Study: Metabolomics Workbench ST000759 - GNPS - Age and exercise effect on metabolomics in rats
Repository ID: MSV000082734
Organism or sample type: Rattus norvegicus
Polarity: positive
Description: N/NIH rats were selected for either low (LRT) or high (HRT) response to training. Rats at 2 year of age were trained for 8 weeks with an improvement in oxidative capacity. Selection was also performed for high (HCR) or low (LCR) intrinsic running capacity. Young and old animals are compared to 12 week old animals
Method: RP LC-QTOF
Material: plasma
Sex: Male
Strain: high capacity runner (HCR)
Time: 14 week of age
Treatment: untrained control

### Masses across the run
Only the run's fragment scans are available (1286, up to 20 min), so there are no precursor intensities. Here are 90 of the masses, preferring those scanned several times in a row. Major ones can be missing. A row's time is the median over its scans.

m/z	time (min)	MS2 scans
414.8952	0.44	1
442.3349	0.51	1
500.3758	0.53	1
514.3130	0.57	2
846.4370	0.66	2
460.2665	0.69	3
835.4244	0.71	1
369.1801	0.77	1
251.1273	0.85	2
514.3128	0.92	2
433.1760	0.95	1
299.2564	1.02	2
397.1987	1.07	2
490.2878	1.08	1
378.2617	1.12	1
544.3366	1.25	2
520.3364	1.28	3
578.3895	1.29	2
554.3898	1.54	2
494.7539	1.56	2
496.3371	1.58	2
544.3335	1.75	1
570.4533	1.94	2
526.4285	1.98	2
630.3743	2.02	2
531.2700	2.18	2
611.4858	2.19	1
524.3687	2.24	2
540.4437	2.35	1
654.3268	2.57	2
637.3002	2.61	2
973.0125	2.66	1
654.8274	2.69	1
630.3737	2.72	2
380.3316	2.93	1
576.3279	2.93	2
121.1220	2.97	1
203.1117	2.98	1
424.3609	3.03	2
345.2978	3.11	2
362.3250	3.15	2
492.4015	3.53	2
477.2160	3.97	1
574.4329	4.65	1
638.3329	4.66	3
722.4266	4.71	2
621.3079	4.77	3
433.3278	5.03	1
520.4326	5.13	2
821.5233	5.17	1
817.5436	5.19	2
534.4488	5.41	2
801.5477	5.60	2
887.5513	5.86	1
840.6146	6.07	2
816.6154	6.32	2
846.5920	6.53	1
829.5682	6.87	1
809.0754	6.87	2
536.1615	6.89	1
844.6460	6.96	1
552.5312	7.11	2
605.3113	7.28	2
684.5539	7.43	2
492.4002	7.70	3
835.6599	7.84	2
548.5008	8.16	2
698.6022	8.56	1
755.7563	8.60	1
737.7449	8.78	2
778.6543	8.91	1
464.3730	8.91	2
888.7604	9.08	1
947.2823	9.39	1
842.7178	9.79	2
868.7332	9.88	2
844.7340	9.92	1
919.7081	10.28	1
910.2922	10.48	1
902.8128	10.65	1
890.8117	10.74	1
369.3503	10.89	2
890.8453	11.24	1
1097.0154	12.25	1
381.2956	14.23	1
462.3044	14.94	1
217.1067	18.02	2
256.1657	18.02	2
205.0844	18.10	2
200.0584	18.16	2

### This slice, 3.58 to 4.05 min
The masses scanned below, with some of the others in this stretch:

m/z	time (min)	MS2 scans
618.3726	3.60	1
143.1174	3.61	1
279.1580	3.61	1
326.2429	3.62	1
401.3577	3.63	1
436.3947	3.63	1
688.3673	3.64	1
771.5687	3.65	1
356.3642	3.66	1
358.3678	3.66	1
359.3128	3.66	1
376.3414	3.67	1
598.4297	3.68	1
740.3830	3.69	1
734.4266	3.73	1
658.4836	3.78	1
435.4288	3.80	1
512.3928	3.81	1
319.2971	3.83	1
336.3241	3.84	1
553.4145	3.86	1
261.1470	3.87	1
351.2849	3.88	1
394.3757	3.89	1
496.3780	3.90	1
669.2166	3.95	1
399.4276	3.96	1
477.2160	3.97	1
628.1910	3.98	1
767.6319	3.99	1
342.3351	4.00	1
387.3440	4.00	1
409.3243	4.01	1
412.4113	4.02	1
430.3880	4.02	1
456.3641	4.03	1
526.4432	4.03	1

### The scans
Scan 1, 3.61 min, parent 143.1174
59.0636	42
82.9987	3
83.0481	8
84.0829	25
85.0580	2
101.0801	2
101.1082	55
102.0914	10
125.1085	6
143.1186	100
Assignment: Ion C7H15N2O+, likely [M+H]+ of C7H14N2O; structure open.
Peaks:
  m/z 143.1186 C7H15N2O+ precursor
  m/z 125.1085 C7H13N2+ (loss of H2O)
  m/z 102.0914 C5H12NO+ (loss of C2H3N)
  m/z 101.1082 C5H13N2+ (loss of C2H2O)
  m/z 83.0481 C5H7O+ (loss of C2H8N2)

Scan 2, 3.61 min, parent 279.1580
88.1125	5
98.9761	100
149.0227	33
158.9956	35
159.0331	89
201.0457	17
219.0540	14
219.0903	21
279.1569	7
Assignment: Likely calcium adduct ion: CaC10H27N2O4+.

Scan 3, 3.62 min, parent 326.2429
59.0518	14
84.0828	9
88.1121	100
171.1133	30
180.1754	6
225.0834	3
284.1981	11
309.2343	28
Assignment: Formula candidates: C15H37NO4P+, score 0.25; C17H32N3O3+, score 0.17. Losses from the precursor: C3H6 to 284.1981. Small ions: 88.1121 C5H14N+.

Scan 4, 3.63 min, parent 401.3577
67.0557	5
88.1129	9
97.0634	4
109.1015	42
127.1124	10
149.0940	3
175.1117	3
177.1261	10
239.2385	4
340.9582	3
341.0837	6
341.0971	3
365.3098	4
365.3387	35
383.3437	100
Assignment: Tentative composition C24H49O4+. A better scan would help confirm this.

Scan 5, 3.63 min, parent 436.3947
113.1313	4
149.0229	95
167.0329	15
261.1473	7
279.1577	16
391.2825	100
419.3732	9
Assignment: Ion C24H54NO5+, likely [M+NH4]+ of C24H50O5; structure open.

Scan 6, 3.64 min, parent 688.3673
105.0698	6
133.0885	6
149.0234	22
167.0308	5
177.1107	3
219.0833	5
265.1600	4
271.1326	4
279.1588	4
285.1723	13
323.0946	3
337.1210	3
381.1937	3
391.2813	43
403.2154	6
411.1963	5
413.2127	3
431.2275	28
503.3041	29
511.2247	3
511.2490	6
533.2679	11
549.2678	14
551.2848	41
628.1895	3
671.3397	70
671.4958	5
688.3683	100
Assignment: Small ions: 105.0698 C8H9+.

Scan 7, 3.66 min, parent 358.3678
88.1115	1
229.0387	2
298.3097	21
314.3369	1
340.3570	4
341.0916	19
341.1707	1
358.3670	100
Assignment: Tentative composition C22H48NO2+.
Peaks:
  m/z 358.3670 C22H48NO2+ precursor
  m/z 340.3570 C22H46NO+ (loss of H2O)
  m/z 298.3097 C19H40NO+ (loss of C3H8O)

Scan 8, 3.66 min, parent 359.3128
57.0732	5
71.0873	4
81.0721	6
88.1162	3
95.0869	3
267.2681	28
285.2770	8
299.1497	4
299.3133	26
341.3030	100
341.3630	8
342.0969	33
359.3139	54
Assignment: A weak lead: MG 18:0, C21H42O4, [M+H]+.
Peaks:
  m/z 359.3139 C21H43O4+ precursor
  m/z 341.3030 C21H41O3+ (loss of H2O)
  m/z 285.2770 C18H37O2+ (loss of C3H6O2)
  m/z 267.2681 C18H35O+ (loss of C3H8O3)

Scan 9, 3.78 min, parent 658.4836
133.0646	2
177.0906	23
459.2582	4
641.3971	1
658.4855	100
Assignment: Formula candidates: C36H68NO9+, score 0.43.

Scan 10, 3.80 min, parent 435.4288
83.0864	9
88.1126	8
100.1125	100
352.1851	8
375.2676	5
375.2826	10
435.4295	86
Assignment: Tentative composition C28H55N2O+. A better scan would help confirm this.
Peaks:
  m/z 435.4295 C28H55N2O+ precursor
  m/z 100.1125 C6H14N+
  m/z 88.1126 C5H14N+
  m/z 83.0864 C6H11+

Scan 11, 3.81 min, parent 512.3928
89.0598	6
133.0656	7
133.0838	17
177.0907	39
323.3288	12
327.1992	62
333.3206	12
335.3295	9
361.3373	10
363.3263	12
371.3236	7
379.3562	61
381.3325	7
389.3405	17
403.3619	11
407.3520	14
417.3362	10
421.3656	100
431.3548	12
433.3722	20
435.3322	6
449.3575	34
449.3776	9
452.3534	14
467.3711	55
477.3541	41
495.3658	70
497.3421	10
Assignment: Small ions: 89.0598 C4H9O2+.

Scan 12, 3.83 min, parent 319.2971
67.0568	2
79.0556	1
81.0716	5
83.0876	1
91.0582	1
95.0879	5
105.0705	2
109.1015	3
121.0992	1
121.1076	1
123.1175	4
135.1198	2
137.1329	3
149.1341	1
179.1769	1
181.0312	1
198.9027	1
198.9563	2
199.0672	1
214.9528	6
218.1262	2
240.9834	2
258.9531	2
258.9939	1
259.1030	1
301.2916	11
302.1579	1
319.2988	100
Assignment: The ion is C22H39O+.

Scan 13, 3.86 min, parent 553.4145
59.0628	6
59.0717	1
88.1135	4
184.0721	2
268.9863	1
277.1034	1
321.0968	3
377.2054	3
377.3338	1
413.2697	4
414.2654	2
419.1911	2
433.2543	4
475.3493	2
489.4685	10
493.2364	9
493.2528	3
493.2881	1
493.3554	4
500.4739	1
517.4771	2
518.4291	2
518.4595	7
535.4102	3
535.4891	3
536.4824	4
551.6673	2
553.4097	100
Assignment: Losses from the precursor: H2O to 535.4102.

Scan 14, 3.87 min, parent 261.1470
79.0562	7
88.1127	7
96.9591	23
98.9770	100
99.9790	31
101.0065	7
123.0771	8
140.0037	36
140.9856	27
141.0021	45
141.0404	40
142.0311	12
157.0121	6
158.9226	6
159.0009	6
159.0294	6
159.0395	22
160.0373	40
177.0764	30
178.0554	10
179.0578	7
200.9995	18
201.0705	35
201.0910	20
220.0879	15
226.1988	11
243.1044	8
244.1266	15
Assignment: Small ions: 88.1127 C5H14N+.

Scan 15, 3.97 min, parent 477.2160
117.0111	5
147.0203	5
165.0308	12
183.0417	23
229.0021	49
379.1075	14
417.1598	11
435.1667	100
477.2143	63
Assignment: Tentative composition C22H39O7P2+.
Peaks:
  m/z 477.2143 C22H39O7P2+ precursor
  m/z 435.1667 C19H33O7P2+ (loss of C3H6)
  m/z 417.1598 C19H31O6P2+ (loss of C3H8O)
  m/z 379.1075 C15H25O7P2+ (loss of C7H14)
  m/z 229.0021 C5H11O6P2+
  m/z 165.0308 C5H10O4P+
  m/z 147.0203 C5H8O3P+

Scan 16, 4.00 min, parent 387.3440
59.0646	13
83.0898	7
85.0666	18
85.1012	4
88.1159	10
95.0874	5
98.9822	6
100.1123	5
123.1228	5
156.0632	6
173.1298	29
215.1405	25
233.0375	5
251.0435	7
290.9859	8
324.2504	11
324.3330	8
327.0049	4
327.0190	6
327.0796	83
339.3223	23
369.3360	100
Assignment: A weak lead: MG 20:0, C23H46O4, [M+H]+.

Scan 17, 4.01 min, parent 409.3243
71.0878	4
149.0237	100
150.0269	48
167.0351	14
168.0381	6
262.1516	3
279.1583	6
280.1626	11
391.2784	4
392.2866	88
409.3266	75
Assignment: Comes out with scan 16, and together they fit one molecule, C23H46O4, as [M+H]+ there and [M+Na]+ here. The ion is then C23H46NaO4+.

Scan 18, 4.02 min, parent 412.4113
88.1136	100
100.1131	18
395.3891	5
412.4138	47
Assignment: The ion is C26H54NO2+. A better scan would help confirm this.

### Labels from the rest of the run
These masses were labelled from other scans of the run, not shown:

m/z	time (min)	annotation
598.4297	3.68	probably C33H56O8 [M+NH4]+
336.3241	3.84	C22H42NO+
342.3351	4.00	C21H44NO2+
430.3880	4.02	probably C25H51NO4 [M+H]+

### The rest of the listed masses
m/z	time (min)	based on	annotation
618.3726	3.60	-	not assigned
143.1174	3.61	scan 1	probably C7H14N2O [M+H]+
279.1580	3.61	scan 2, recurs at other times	probably a calcium adduct ion (perhaps background, or a peak's tail)
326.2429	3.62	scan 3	not assigned
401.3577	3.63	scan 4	tentatively C24H49O4+
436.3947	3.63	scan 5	probably C24H50O5 [M+NH4]+
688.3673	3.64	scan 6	not assigned
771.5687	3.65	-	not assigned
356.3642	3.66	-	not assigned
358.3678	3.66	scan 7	tentatively C22H48NO2+
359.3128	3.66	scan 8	tentatively MG 18:0, C21H42O4 [M+H]+
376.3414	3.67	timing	probably [M+NH4]+ of the molecule that gives 359.3128 (tentatively MG 18:0)
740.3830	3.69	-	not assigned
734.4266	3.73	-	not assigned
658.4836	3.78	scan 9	not assigned
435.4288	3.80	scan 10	tentatively C28H55N2O+
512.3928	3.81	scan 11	not assigned
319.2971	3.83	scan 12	probably C22H39O+
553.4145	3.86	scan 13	not assigned
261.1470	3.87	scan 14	not assigned
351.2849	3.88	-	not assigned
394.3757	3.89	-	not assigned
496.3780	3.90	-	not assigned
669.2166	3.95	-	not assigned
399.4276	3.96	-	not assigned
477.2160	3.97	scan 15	tentatively C22H39O7P2+
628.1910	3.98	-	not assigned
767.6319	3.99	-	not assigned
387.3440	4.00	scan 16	tentatively MG 20:0, C23H46O4 [M+H]+
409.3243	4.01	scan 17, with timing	probably [M+Na]+ of the molecule that gives 387.3440 (tentatively MG 20:0)
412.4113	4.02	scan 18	probably C26H54NO2+
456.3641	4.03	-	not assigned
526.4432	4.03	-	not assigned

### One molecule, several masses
- At 3.66 min, 2 masses probably come from one molecule, tentatively MG 18:0 (C21H42O4): 359.3128 [M+H]+ and 376.3414 [M+NH4]+.
- At 4.00 min, 2 masses probably come from one molecule, tentatively MG 20:0 (C23H46O4): 387.3440 [M+H]+ and 409.3243 [M+Na]+.